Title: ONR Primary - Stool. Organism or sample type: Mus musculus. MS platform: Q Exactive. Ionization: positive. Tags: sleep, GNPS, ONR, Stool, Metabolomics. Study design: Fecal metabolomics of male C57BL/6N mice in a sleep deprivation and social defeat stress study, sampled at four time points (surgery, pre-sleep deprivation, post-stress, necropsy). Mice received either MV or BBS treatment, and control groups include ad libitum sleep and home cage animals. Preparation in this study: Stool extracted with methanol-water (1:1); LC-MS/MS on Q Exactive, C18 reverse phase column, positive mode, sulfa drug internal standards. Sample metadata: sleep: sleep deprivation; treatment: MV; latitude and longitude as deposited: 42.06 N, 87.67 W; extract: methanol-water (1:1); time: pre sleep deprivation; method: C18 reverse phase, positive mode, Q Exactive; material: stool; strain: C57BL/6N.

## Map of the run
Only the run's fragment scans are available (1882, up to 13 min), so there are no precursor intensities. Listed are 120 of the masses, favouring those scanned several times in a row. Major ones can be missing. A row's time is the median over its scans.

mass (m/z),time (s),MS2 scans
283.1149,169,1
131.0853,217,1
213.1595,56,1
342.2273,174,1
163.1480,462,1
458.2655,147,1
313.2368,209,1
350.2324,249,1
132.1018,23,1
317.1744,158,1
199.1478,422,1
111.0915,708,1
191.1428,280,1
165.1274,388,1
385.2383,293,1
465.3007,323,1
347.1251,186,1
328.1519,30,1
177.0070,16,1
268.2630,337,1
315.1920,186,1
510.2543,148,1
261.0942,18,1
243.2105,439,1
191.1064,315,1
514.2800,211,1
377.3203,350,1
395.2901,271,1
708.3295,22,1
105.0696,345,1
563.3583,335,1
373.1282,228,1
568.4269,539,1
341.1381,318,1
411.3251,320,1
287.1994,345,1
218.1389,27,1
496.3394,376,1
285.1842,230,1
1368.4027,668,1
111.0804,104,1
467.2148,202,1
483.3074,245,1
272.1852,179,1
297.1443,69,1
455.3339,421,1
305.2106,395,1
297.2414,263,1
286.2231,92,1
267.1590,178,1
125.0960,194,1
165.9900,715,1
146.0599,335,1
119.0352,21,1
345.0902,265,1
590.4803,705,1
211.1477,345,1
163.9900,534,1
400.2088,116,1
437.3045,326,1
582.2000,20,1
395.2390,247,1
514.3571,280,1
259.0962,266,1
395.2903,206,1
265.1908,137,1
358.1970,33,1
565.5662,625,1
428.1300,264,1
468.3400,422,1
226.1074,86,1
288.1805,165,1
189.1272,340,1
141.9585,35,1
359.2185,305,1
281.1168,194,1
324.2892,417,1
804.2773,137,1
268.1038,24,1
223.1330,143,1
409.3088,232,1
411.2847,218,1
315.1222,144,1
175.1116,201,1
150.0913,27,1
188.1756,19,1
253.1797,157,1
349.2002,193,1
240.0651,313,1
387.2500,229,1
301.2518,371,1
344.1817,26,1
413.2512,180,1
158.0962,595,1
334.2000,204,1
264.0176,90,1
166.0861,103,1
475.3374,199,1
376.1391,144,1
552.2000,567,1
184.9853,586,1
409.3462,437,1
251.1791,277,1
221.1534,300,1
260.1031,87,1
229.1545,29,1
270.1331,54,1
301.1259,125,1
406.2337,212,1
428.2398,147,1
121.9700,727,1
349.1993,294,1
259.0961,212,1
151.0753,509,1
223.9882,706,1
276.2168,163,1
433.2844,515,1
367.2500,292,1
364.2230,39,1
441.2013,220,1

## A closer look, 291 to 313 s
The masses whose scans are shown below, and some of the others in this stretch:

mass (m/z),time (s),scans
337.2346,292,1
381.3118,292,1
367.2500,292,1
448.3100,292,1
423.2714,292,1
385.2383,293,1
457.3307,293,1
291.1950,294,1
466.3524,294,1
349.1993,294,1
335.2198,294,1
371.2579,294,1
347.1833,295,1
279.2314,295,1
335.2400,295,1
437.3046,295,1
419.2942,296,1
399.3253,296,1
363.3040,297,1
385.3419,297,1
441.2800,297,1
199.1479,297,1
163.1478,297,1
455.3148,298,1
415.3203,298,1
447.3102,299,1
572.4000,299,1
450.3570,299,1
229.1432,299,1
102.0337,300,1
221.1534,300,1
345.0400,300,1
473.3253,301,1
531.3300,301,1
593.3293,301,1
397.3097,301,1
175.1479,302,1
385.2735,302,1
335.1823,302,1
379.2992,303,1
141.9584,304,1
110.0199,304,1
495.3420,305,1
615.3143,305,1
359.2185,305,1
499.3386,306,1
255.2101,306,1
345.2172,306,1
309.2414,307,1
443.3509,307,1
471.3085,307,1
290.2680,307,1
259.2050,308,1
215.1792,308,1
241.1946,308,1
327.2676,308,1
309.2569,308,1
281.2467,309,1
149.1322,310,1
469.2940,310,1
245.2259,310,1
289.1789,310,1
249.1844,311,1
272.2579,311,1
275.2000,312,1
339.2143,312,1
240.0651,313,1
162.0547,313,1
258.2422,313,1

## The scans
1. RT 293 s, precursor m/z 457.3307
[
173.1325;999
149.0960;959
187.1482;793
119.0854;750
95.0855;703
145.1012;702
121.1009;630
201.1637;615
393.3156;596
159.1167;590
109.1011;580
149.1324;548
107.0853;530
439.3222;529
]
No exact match. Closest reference: Asiatic Acid, CC1CCC2(C(=O)O)CCC3(C)C(=CCC4C5(C)CC(O)C(O)C(C)(CO)C5CCC43C)C2C1C ([M+H-H2O]+ 471.3469), shifted by -14.0157 (-CH2). That gives C29H45O4+. The link is tentative.
Peak formulas, by exact mass:
m/z 95.0855 C7H11+
m/z 107.0853 C8H11+
m/z 109.1011 C8H13+
m/z 119.0854 C9H11+
m/z 121.1009 C9H13+
m/z 145.1012 C11H13+
m/z 149.1324 C11H17+
m/z 159.1167 C12H15+
m/z 173.1325 C13H17+
m/z 187.1482 C14H19+
m/z 201.1637 C15H21+
m/z 393.3156 C28H41O+ loss of CH2O2 + H2O
m/z 439.3222 C29H43O3+ loss of H2O

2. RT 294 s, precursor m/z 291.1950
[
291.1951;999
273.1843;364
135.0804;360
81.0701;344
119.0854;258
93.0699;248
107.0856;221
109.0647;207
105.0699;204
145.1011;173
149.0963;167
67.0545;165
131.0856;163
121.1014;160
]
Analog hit: 8-[3-oxo-2-[(E)-pent-2-enyl]cyclopenten-1-yl]octanoic acid | CCC=CCC1=C(CCCCCCCC(=O)O)CCC1=O | [M+H]+ | delta -2.0157 | -H2. Ion C18H27O3+, neutral C18H26O3. The link is tentative.
Peak formulas, by exact mass:
m/z 81.0701 C6H9+
m/z 93.0699 C7H9+
m/z 105.0699 C8H9+
m/z 107.0856 C8H11+
m/z 109.0647 C7H9O+
m/z 119.0854 C9H11+
m/z 121.1014 C9H13+
m/z 131.0856 C10H11+
m/z 135.0804 C9H11O+
m/z 145.1011 C11H13+
m/z 149.0963 C10H13O+
m/z 273.1843 C18H25O2+ loss of H2O
m/z 291.1951 C18H27O3+ precursor

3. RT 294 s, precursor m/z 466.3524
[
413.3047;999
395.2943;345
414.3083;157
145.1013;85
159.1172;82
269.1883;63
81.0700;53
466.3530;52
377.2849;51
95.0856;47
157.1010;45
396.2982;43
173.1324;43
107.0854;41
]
Composition C27H48NO5+; not identified further. Class: Steroids and steroid derivatives.
Peak formulas, by exact mass:
m/z 81.0700 C6H9+
m/z 95.0856 C7H11+
m/z 107.0854 C8H11+
m/z 145.1013 C11H13+
m/z 157.1010 C12H13+
m/z 159.1172 C12H15+
m/z 173.1324 C13H17+
m/z 377.2849 C27H37O+
m/z 395.2943 C27H39O2+
m/z 413.3047 C27H41O3+ loss of 2 H2O + NH3
m/z 466.3530 C27H48NO5+ precursor

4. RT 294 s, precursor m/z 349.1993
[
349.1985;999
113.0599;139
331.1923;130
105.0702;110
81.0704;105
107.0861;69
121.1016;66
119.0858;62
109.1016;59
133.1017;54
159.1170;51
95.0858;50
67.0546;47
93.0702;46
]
Fragments with one fitting formula: 159.1170 C12H15+, 133.1017 C10H13+, 121.1016 C9H13+, 119.0858 C9H11+, 113.0599 C6H9O2+, 109.1016 C8H13+, 107.0861 C8H11+, 105.0702 C8H9+, 95.0858 C7H11+, 93.0702 C7H9+, 81.0704 C6H9+, 67.0546 C5H7+. Formula: undetermined. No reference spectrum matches.

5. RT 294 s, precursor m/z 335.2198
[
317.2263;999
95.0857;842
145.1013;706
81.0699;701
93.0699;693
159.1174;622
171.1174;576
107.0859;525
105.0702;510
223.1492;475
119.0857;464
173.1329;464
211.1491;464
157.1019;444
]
Tentative composition C20H31O4+. A better scan would help confirm this.
Peak formulas, by exact mass:
m/z 81.0699 C6H9+
m/z 93.0699 C7H9+
m/z 95.0857 C7H11+
m/z 105.0702 C8H9+
m/z 107.0859 C8H11+
m/z 119.0857 C9H11+
m/z 145.1013 C11H13+
m/z 157.1019 C12H13+
m/z 159.1174 C12H15+
m/z 171.1174 C13H15+
m/z 173.1329 C13H17+

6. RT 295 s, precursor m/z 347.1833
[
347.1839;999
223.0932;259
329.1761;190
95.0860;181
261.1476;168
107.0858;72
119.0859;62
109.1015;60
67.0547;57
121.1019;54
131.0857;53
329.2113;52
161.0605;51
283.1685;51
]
Likely formula C18H28O5 ([M+Na]+, ion C18H28NaO5+). A better scan would help confirm this.
Peak formulas, by exact mass:
m/z 67.0547 C5H7+
m/z 95.0860 C7H11+
m/z 107.0858 C8H11+
m/z 109.1015 C8H13+
m/z 119.0859 C9H11+
m/z 121.1019 C9H13+
m/z 131.0857 C10H11+
m/z 161.0605 C10H9O2+
m/z 223.0932 C10H16NaO4+
m/z 261.1476 C16H21O3+
m/z 347.1839 C18H28NaO5+ precursor

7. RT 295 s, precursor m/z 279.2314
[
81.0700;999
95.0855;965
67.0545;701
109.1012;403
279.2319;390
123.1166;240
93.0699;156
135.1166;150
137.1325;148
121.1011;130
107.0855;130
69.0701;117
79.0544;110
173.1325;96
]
Composition C18H31O2+; not identified further. Class: Fatty Acyls.
Peak formulas, by exact mass:
m/z 67.0545 C5H7+
m/z 69.0701 C5H9+
m/z 79.0544 C6H7+
m/z 81.0700 C6H9+
m/z 93.0699 C7H9+
m/z 95.0855 C7H11+
m/z 107.0855 C8H11+
m/z 109.1012 C8H13+
m/z 121.1011 C9H13+
m/z 123.1166 C9H15+
m/z 135.1166 C10H15+
m/z 137.1325 C10H17+
m/z 279.2319 C18H31O2+ precursor

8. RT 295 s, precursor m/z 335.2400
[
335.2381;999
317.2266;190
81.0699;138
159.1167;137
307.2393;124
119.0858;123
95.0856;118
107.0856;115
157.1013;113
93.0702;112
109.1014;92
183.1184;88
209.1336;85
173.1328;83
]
Fragments with one fitting formula: 173.1328 C13H17+, 159.1167 C12H15+, 119.0858 C9H11+, 109.1014 C8H13+, 107.0856 C8H11+, 95.0856 C7H11+, 93.0702 C7H9+, 81.0699 C6H9+. Formula: undetermined. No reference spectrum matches.

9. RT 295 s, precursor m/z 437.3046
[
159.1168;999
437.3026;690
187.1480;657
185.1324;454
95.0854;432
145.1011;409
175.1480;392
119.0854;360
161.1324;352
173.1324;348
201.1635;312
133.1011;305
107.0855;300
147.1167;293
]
Composition C29H41O3+; not identified further.
Peak formulas, by exact mass:
m/z 95.0854 C7H11+
m/z 107.0855 C8H11+
m/z 119.0854 C9H11+
m/z 133.1011 C10H13+
m/z 145.1011 C11H13+
m/z 147.1167 C11H15+
m/z 159.1168 C12H15+
m/z 161.1324 C12H17+
m/z 173.1324 C13H17+
m/z 175.1480 C13H19+
m/z 185.1324 C14H17+
m/z 187.1480 C14H19+
m/z 201.1635 C15H21+
m/z 437.3026 C29H41O3+ precursor

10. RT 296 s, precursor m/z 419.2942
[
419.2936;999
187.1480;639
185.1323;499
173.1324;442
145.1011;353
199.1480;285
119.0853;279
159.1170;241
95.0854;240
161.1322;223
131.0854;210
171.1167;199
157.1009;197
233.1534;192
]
Composition C29H39O2+; not identified further.
Peak formulas, by exact mass:
m/z 95.0854 C7H11+
m/z 119.0853 C9H11+
m/z 131.0854 C10H11+
m/z 145.1011 C11H13+
m/z 157.1009 C12H13+
m/z 159.1170 C12H15+
m/z 161.1322 C12H17+
m/z 171.1167 C13H15+
m/z 173.1324 C13H17+
m/z 185.1323 C14H17+
m/z 187.1480 C14H19+
m/z 199.1480 C15H19+
m/z 233.1534 C15H21O2+
m/z 419.2936 C29H39O2+ precursor

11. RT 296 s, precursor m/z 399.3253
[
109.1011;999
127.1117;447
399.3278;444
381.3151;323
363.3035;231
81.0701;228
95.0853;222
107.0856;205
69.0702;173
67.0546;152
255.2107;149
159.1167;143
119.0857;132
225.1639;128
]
Composition C27H43O2+; not identified further. Class: Steroids and steroid derivatives.
Peak formulas, by exact mass:
m/z 67.0546 C5H7+
m/z 69.0702 C5H9+
m/z 81.0701 C6H9+
m/z 95.0853 C7H11+
m/z 107.0856 C8H11+
m/z 109.1011 C8H13+
m/z 119.0857 C9H11+
m/z 127.1117 C8H15O+
m/z 159.1167 C12H15+
m/z 225.1639 C17H21+
m/z 255.2107 C19H27+
m/z 363.3035 C27H39+ loss of 2 H2O
m/z 381.3151 C27H41O+ loss of H2O
m/z 399.3278 C27H43O2+ precursor
Possible structures (probability):
CC(CCC1OC1(C)C)C1CCC2C3=CC=C4CC(O)CCC4(C)C3CCC21C as [M+H]+ 0.06
CC(C)CCC(O)C(C)(O)C1CCC2C3=CC=C4CC(O)CCC4(C)C3CCC21C as [M+H-H2O]+ 0.05
something else 0.89

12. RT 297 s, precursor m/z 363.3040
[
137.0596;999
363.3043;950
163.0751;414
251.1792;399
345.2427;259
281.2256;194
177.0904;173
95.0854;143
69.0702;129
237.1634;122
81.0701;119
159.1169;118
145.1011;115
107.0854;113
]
Fragments with one fitting formula: 159.1169 C12H15+, 145.1011 C11H13+, 107.0854 C8H11+, 95.0854 C7H11+, 81.0701 C6H9+, 69.0702 C5H9+. Formula: undetermined. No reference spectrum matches.

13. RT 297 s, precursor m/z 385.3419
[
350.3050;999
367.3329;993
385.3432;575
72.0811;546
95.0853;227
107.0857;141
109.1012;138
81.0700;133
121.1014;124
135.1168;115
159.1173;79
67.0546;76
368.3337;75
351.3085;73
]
Likely formula C22H44N2O3 ([M+H]+, ion C22H45N2O3+).
Peak formulas, by exact mass:
m/z 67.0546 C5H7+
m/z 72.0811 C4H10N+
m/z 81.0700 C6H9+
m/z 95.0853 C7H11+
m/z 107.0857 C8H11+
m/z 109.1012 C8H13+
m/z 121.1014 C9H13+
m/z 135.1168 C10H15+
m/z 159.1173 C12H15+
m/z 350.3050 C22H40NO2+ loss of H2O + NH3
m/z 367.3329 C22H43N2O2+ loss of H2O
m/z 385.3432 C22H45N2O3+ precursor

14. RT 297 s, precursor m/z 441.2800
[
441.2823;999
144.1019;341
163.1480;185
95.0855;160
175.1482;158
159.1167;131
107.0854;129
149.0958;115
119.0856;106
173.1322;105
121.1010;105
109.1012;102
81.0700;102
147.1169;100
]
Tentative composition C20H43NO7P+. The selected precursor is its M+1 isotope peak.

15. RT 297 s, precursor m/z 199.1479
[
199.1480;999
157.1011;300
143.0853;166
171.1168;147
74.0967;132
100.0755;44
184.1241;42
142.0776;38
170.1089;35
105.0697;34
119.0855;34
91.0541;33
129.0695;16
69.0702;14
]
Composition C15H19+; not identified further.
Peak formulas, by exact mass:
m/z 69.0702 C5H9+
m/z 91.0541 C7H7+
m/z 105.0697 C8H9+ loss of C7H10
m/z 119.0855 C9H11+ loss of C6H8
m/z 129.0695 C10H9+ loss of C5H10
m/z 142.0776 C11H10+•
m/z 143.0853 C11H11+ loss of C4H8
m/z 157.1011 C12H13+ loss of C3H6
m/z 170.1089 C13H14+•
m/z 171.1168 C13H15+ loss of C2H4
m/z 184.1241 C14H16+•
m/z 199.1480 C15H19+ precursor

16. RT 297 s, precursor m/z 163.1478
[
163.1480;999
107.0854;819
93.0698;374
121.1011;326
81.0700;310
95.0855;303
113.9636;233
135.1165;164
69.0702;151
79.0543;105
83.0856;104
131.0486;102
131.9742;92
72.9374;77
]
Composition C12H19+; not identified further.
Peak formulas, by exact mass:
m/z 69.0702 C5H9+ loss of C7H10
m/z 79.0543 C6H7+ loss of C6H12
m/z 81.0700 C6H9+ loss of C6H10
m/z 83.0856 C6H11+ loss of C6H8
m/z 93.0698 C7H9+ loss of C5H10
m/z 95.0855 C7H11+ loss of C5H8
m/z 107.0854 C8H11+ loss of C4H8
m/z 121.1011 C9H13+ loss of C3H6
m/z 135.1165 C10H15+ loss of C2H4
m/z 163.1480 C12H19+ precursor

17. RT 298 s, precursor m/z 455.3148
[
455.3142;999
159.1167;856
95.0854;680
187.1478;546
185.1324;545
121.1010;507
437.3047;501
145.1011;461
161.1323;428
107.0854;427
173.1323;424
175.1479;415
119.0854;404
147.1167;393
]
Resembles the [M+H-H2O]+ spectrum of Asiatic Acid (CC1CCC2(C(=O)O)CCC3(C)C(=CCC4C5(C)CC(O)C(O)C(C)(CO)C5CCC43C)C2C1C, m/z 471.3469); the precursor differs by -CH4. Ion formula C29H43O4+. The formula is firmer than the structure.
Peak formulas, by exact mass:
m/z 95.0854 C7H11+
m/z 107.0854 C8H11+
m/z 119.0854 C9H11+
m/z 121.1010 C9H13+
m/z 145.1011 C11H13+
m/z 147.1167 C11H15+
m/z 159.1167 C12H15+
m/z 161.1323 C12H17+
m/z 173.1323 C13H17+
m/z 175.1479 C13H19+
m/z 185.1324 C14H17+
m/z 187.1478 C14H19+
m/z 437.3047 C29H41O3+ loss of H2O
m/z 455.3142 C29H43O4+ precursor

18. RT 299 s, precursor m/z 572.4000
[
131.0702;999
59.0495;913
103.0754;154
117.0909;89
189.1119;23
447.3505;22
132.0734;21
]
Likely formula C27H54O11 ([M+NH4]+, ion C27H58NO11+).
Peak formulas, by exact mass:
m/z 59.0495 C3H7O+
m/z 103.0754 C5H11O2+
m/z 117.0909 C6H13O2+
m/z 131.0702 C6H11O3+
Possible structures for C27H54O11 [M+NH4]+ (probability):
CC(O)COC(C)COC(C)COC(C)COC(C)COC(C)COC(C)COC(C)COC(C)C(=O)O (in silico) 0.10
CC(O)COC(C)COC(C)COC(C)C(=O)OC(C)COC(C)COC(C)COC(C)COC(C)CO 0.08
CC(O)COC(C)COC(C)COC(C)COC(C)COC(C)COC(C)COC(C)COCCC(=O)O 0.07
something else 0.75

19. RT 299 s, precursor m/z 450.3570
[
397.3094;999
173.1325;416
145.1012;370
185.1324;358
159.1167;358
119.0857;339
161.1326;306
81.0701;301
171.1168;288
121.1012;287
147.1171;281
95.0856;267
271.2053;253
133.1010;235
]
Composition C27H48NO4+; not identified further. Class: Steroids and steroid derivatives.
Peak formulas, by exact mass:
m/z 81.0701 C6H9+
m/z 95.0856 C7H11+
m/z 119.0857 C9H11+
m/z 121.1012 C9H13+
m/z 133.1010 C10H13+
m/z 145.1012 C11H13+
m/z 147.1171 C11H15+
m/z 159.1167 C12H15+
m/z 161.1326 C12H17+
m/z 171.1168 C13H15+
m/z 173.1325 C13H17+
m/z 185.1324 C14H17+
m/z 397.3094 C27H41O2+ loss of 2 H2O + NH3

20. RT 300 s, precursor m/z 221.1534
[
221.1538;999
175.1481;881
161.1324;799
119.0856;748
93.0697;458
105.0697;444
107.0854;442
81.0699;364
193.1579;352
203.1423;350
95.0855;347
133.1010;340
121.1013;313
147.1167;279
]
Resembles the [M+H-H2O]+ spectrum of Walleminone (C=C1CC(O)C(O)C(C)C(=O)CC2C1CC2(C)C, m/z 235.1693); the precursor differs by -CH2. That gives C14H21O2+. The formula is firmer than the structure.
Peak formulas, by exact mass:
m/z 81.0699 C6H9+
m/z 93.0697 C7H9+
m/z 95.0855 C7H11+
m/z 105.0697 C8H9+
m/z 107.0854 C8H11+
m/z 119.0856 C9H11+
m/z 121.1013 C9H13+
m/z 133.1010 C10H13+ loss of C4H8O2
m/z 147.1167 C11H15+ loss of C3H6O2
m/z 161.1324 C12H17+ loss of C2H4O2
m/z 175.1481 C13H19+ loss of CH2O2
m/z 203.1423 C14H19O+ loss of H2O
m/z 221.1538 C14H21O2+ precursor

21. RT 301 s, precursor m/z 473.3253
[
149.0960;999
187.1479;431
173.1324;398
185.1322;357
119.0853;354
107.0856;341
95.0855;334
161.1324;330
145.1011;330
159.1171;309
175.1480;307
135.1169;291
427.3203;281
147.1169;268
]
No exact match. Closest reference: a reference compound, C=C(C)C1CCC2(C(=O)O)CCC3(C)C(CCC4C5(C)CCC(=O)C(C)(C)C5C(O)CC43C)C12 ([M+H]+ 471.3469), shifted by +1.9793 (+O -CH2). Formula C29H44O5, [M+H]+. The link is tentative.
Peak formulas, by exact mass:
m/z 95.0855 C7H11+
m/z 107.0856 C8H11+
m/z 119.0853 C9H11+
m/z 135.1169 C10H15+
m/z 145.1011 C11H13+
m/z 147.1169 C11H15+
m/z 149.0960 C10H13O+
m/z 159.1171 C12H15+
m/z 161.1324 C12H17+
m/z 173.1324 C13H17+
m/z 175.1480 C13H19+
m/z 185.1322 C14H17+
m/z 187.1479 C14H19+

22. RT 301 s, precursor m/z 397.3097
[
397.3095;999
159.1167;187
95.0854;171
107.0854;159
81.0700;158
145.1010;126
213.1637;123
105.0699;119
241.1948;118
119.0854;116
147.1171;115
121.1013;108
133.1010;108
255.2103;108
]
Composition C27H41O2+; not identified further. Class: Steroids and steroid derivatives.
Peak formulas, by exact mass:
m/z 81.0700 C6H9+
m/z 95.0854 C7H11+
m/z 105.0699 C8H9+
m/z 107.0854 C8H11+
m/z 119.0854 C9H11+
m/z 121.1013 C9H13+
m/z 133.1010 C10H13+
m/z 145.1010 C11H13+
m/z 147.1171 C11H15+
m/z 159.1167 C12H15+
m/z 213.1637 C16H21+
m/z 241.1948 C18H25+
m/z 255.2103 C19H27+
m/z 397.3095 C27H41O2+ precursor
Possible structures (probability):
3beta,7alpha-Dihydroxy-5-cholestenoate, CC(CCCC(C)C1CCC2C3C(O)C=C4CC(O)CCC4(C)C3CCC12C)C(=O)O as [M+H-2H2O]+ 0.22
CC(CCCC(C)C1CCC2C3C=CC4=CC(O)CCC4(C)C3CCC12C)C(=O)O as [M+H-H2O]+ 0.04
3beta,4beta-dihydroxycholest-5-en-26-oate, CC(CCCC(C)C1CCC2C3CC=C4C(O)C(O)CCC4(C)C3CCC12C)C(=O)O as [M+H-2H2O]+ 0.04
something else 0.70

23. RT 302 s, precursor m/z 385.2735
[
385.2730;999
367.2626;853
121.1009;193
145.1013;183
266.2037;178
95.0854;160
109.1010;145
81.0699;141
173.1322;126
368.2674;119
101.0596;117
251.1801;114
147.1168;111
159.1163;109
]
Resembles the [M+H-H2O]+ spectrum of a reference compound (CC(C=CC(=O)O)C1CCC2C3C(O)CC4CC(O)CCC4(C)C3CCC12C, m/z 373.2737); the precursor differs by +C. That gives C25H37O3+. The formula is firmer than the structure.
Peak formulas, by exact mass:
m/z 95.0854 C7H11+
m/z 109.1010 C8H13+
m/z 121.1009 C9H13+
m/z 145.1013 C11H13+
m/z 147.1168 C11H15+
m/z 159.1163 C12H15+
m/z 173.1322 C13H17+
m/z 251.1801 C19H23+
m/z 266.2037 C20H26+•
m/z 367.2626 C25H35O2+ loss of H2O
m/z 385.2730 C25H37O3+ precursor

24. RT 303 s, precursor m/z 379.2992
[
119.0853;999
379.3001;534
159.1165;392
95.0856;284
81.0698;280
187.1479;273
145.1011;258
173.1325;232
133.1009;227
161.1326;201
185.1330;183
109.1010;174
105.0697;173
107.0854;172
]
Tentative composition C27H39O+.
Peak formulas, by exact mass:
m/z 81.0698 C6H9+
m/z 95.0856 C7H11+
m/z 105.0697 C8H9+
m/z 107.0854 C8H11+
m/z 109.1010 C8H13+
m/z 119.0853 C9H11+
m/z 133.1009 C10H13+
m/z 145.1011 C11H13+
m/z 159.1165 C12H15+
m/z 161.1326 C12H17+
m/z 173.1325 C13H17+
m/z 185.1330 C14H17+
m/z 187.1479 C14H19+
m/z 379.3001 C27H39O+ precursor

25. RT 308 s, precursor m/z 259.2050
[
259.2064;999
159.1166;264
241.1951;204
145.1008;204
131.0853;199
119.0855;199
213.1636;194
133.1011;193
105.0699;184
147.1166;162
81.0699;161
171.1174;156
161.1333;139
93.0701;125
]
Composition C18H27O+; not identified further. Class: Fatty Acyls.
Peak formulas, by exact mass:
m/z 81.0699 C6H9+
m/z 93.0701 C7H9+
m/z 105.0699 C8H9+
m/z 119.0855 C9H11+
m/z 131.0853 C10H11+
m/z 133.1011 C10H13+
m/z 145.1008 C11H13+
m/z 147.1166 C11H15+
m/z 159.1166 C12H15+
m/z 161.1333 C12H17+ loss of C6H10O
m/z 171.1174 C13H15+ loss of C5H12O
m/z 213.1636 C16H21+ loss of C2H6O
m/z 241.1951 C18H25+ loss of H2O
m/z 259.2064 C18H27O+ precursor

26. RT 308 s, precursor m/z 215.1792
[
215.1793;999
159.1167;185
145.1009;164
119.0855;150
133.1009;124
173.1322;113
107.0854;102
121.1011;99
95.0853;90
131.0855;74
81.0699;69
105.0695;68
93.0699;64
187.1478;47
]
Composition C16H23+; not identified further.
Peak formulas, by exact mass:
m/z 81.0699 C6H9+
m/z 93.0699 C7H9+
m/z 95.0853 C7H11+
m/z 105.0695 C8H9+
m/z 107.0854 C8H11+
m/z 119.0855 C9H11+ loss of C7H12
m/z 121.1011 C9H13+ loss of C7H10
m/z 131.0855 C10H11+ loss of C6H12
m/z 133.1009 C10H13+ loss of C6H10
m/z 145.1009 C11H13+ loss of C5H10
m/z 159.1167 C12H15+ loss of C4H8
m/z 173.1322 C13H17+ loss of C3H6
m/z 187.1478 C14H19+ loss of C2H4
m/z 215.1793 C16H23+ precursor

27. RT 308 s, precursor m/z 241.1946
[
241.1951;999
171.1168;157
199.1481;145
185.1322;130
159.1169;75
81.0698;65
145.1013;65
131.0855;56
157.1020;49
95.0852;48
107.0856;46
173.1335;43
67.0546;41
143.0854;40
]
Composition C18H25+; not identified further.
Peak formulas, by exact mass:
m/z 67.0546 C5H7+
m/z 81.0698 C6H9+
m/z 95.0852 C7H11+
m/z 107.0856 C8H11+
m/z 131.0855 C10H11+
m/z 143.0854 C11H11+ loss of C7H14
m/z 145.1013 C11H13+ loss of C7H12
m/z 157.1020 C12H13+ loss of C6H12
m/z 159.1169 C12H15+ loss of C6H10
m/z 171.1168 C13H15+ loss of C5H10
m/z 185.1322 C14H17+ loss of C4H8
m/z 199.1481 C15H19+ loss of C3H6
m/z 241.1951 C18H25+ precursor

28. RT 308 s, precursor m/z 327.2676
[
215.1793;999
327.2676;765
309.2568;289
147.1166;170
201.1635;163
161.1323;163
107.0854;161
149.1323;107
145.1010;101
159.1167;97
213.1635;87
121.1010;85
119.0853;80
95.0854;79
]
Composition C23H35O+; not identified further. Class: Steroids and steroid derivatives.
Peak formulas, by exact mass:
m/z 95.0854 C7H11+
m/z 107.0854 C8H11+
m/z 119.0853 C9H11+
m/z 121.1010 C9H13+
m/z 145.1010 C11H13+
m/z 147.1166 C11H15+
m/z 149.1323 C11H17+
m/z 159.1167 C12H15+
m/z 161.1323 C12H17+
m/z 201.1635 C15H21+
m/z 213.1635 C16H21+
m/z 215.1793 C16H23+
m/z 309.2568 C23H33+ loss of H2O
m/z 327.2676 C23H35O+ precursor
Possible structures for C23H34O [M+H]+ (probability):
C=C1C=CCC23CCC4C(CCC5CC(O)CCC54C)C2CCC13 0.07
C#CC(C)C1CCC2C3CC=C4CC(O)CCC4(C)C3CCC12C 0.06
CC1CC(O)CC2CCC3=C4CCC5CCCCC5C4=CCC3C12 0.03
something else 0.84

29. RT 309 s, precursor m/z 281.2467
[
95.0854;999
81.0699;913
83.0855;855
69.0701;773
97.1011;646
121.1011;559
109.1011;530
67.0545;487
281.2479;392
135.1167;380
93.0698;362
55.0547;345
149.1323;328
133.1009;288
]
Composition C18H33O2+; not identified further. Class: Fatty Acyls.
Peak formulas, by exact mass:
m/z 55.0547 C4H7+
m/z 67.0545 C5H7+
m/z 69.0701 C5H9+
m/z 81.0699 C6H9+
m/z 83.0855 C6H11+
m/z 93.0698 C7H9+
m/z 95.0854 C7H11+
m/z 97.1011 C7H13+
m/z 109.1011 C8H13+
m/z 121.1011 C9H13+
m/z 133.1009 C10H13+
m/z 135.1167 C10H15+
m/z 149.1323 C11H17+
m/z 281.2479 C18H33O2+ precursor

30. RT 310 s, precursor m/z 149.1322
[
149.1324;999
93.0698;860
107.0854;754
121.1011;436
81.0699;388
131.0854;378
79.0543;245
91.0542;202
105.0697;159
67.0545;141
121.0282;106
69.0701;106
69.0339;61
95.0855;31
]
Composition C11H17+; not identified further.
Peak formulas, by exact mass:
m/z 67.0545 C5H7+ loss of C6H10
m/z 69.0701 C5H9+ loss of C6H8
m/z 79.0543 C6H7+ loss of C5H10
m/z 81.0699 C6H9+ loss of C5H8
m/z 91.0542 C7H7+ loss of C4H10
m/z 93.0698 C7H9+ loss of C4H8
m/z 105.0697 C8H9+ loss of C3H8
m/z 107.0854 C8H11+ loss of C3H6
m/z 121.1011 C9H13+ loss of C2H4
m/z 149.1324 C11H17+ precursor

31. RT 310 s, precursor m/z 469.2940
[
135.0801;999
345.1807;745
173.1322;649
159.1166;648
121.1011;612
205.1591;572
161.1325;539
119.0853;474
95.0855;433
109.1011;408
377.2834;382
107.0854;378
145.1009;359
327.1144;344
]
Composition C29H41O5+; not identified further.
Peak formulas, by exact mass:
m/z 95.0855 C7H11+
m/z 107.0854 C8H11+
m/z 109.1011 C8H13+
m/z 119.0853 C9H11+
m/z 121.1011 C9H13+
m/z 135.0801 C9H11O+
m/z 145.1009 C11H13+
m/z 159.1166 C12H15+
m/z 161.1325 C12H17+
m/z 173.1322 C13H17+
m/z 205.1591 C14H21O+
m/z 377.2834 C27H37O+ loss of C2H4O4

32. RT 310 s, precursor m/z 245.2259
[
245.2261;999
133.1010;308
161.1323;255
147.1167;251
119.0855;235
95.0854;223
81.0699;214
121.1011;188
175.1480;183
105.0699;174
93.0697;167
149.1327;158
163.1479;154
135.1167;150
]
Composition C18H29+; not identified further.
Peak formulas, by exact mass:
m/z 81.0699 C6H9+
m/z 93.0697 C7H9+
m/z 95.0854 C7H11+
m/z 105.0699 C8H9+
m/z 119.0855 C9H11+
m/z 121.1011 C9H13+
m/z 133.1010 C10H13+
m/z 135.1167 C10H15+
m/z 147.1167 C11H15+ loss of C7H14
m/z 149.1327 C11H17+ loss of C7H12
m/z 161.1323 C12H17+ loss of C6H12
m/z 163.1479 C12H19+ loss of C6H10
m/z 175.1480 C13H19+ loss of C5H10
m/z 245.2261 C18H29+ precursor

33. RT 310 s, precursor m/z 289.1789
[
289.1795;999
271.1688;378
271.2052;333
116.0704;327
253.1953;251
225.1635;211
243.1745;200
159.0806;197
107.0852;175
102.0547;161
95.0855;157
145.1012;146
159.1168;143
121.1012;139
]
Composition C18H25O3+; not identified further.
Peak formulas, by exact mass:
m/z 95.0855 C7H11+
m/z 107.0852 C8H11+
m/z 121.1012 C9H13+
m/z 145.1012 C11H13+
m/z 159.0806 C11H11O+
m/z 159.1168 C12H15+
m/z 225.1635 C17H21+ loss of CH2O2 + H2O
m/z 243.1745 C17H23O+ loss of CH2O2
m/z 271.1688 C18H23O2+ loss of H2O
m/z 289.1795 C18H25O3+ precursor

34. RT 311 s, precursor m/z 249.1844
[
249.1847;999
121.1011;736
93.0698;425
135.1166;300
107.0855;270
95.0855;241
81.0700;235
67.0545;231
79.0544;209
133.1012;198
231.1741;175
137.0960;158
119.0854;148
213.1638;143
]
Composition C16H25O2+; not identified further.
Peak formulas, by exact mass:
m/z 67.0545 C5H7+
m/z 79.0544 C6H7+
m/z 81.0700 C6H9+
m/z 93.0698 C7H9+
m/z 95.0855 C7H11+
m/z 107.0855 C8H11+
m/z 119.0854 C9H11+
m/z 121.1011 C9H13+
m/z 133.1012 C10H13+
m/z 135.1166 C10H15+
m/z 137.0960 C9H13O+
m/z 213.1638 C16H21+ loss of 2 H2O
m/z 231.1741 C16H23O+ loss of H2O
m/z 249.1847 C16H25O2+ precursor

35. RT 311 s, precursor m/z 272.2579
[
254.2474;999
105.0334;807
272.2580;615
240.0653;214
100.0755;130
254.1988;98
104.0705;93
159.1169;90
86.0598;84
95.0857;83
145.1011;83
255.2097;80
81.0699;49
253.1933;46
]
Likely formula C16H33NO2 ([M+H]+, ion C16H34NO2+).
Peak formulas, by exact mass:
m/z 81.0699 C6H9+
m/z 86.0598 C4H8NO+
m/z 95.0857 C7H11+
m/z 100.0755 C5H10NO+
m/z 104.0705 C4H10NO2+
m/z 254.2474 C16H32NO+ loss of H2O
m/z 272.2580 C16H34NO2+ precursor

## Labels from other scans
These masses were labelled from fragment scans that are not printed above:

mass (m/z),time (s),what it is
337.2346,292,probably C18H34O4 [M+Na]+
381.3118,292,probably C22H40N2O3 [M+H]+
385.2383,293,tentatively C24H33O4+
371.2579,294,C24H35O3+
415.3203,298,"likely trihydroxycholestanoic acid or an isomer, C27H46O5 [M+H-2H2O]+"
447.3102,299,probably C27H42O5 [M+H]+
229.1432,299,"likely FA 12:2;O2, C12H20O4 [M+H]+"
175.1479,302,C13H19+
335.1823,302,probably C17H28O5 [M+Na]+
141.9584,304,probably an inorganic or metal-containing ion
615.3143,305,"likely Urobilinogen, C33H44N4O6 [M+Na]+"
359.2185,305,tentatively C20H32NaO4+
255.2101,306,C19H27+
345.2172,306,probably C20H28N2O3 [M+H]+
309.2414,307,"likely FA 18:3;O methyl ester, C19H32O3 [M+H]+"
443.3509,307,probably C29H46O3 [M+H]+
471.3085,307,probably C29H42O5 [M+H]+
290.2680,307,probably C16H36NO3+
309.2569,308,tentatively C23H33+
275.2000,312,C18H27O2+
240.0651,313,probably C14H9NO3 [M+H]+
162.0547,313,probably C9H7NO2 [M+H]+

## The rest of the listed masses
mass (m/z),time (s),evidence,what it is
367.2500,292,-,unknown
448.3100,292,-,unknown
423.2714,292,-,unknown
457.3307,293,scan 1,C29H45O4+
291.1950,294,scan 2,probably C18H26O3 [M+H]+
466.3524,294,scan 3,C27H48NO5+
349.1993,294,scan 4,unknown
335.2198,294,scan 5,tentatively C20H31O4+
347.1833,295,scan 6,probably C18H28O5 [M+Na]+
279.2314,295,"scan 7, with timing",probably [M+H-2H2O]+ of the molecule that gives 337.2346 (C18H34O4)
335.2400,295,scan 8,unknown
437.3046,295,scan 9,C29H41O3+
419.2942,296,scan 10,C29H39O2+
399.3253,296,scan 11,C27H43O2+
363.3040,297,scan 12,unknown
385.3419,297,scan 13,probably C22H44N2O3 [M+H]+
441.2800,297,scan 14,perhaps an isotope peak of C20H43NO7P+
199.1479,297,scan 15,C15H19+
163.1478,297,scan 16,C12H19+
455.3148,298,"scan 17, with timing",probably [M+H-H2O]+ of the molecule that gives 473.3253 (C29H44O5)
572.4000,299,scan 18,probably C27H54O11 [M+NH4]+
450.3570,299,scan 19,C27H48NO4+
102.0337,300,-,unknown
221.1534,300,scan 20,C14H21O2+
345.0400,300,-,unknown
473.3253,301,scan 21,probably C29H44O5 [M+H]+
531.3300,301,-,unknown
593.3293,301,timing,probably [M+K]+ of the molecule that gives 572.4000 (C27H54O11)
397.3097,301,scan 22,C27H41O2+
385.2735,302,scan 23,C25H37O3+
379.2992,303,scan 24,tentatively C27H39O+
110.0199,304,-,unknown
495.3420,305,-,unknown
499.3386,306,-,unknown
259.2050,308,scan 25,C18H27O+
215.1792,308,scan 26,C16H23+
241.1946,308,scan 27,C18H25+
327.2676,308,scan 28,C23H35O+
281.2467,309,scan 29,C18H33O2+
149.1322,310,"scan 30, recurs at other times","C11H17+ (perhaps background, or a peak's tail)"
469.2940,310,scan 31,C29H41O5+
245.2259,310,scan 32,C18H29+
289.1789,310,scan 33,C18H25O3+
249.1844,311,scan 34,C16H25O2+
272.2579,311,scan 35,probably C16H33NO2 [M+H]+
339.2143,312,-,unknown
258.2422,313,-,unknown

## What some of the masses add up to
- At 292 s, 2 masses probably come from one molecule, C18H34O4: 337.2346 [M+Na]+ and 279.2314 [M+H-2H2O]+.
- At 299 s, 2 masses probably come from one molecule, C27H54O11: 572.4000 [M+NH4]+ and 593.3293 [M+K]+.
- At 301 s, 2 masses probably come from one molecule, C29H44O5: 473.3253 [M+H]+ and 455.3148 [M+H-H2O]+.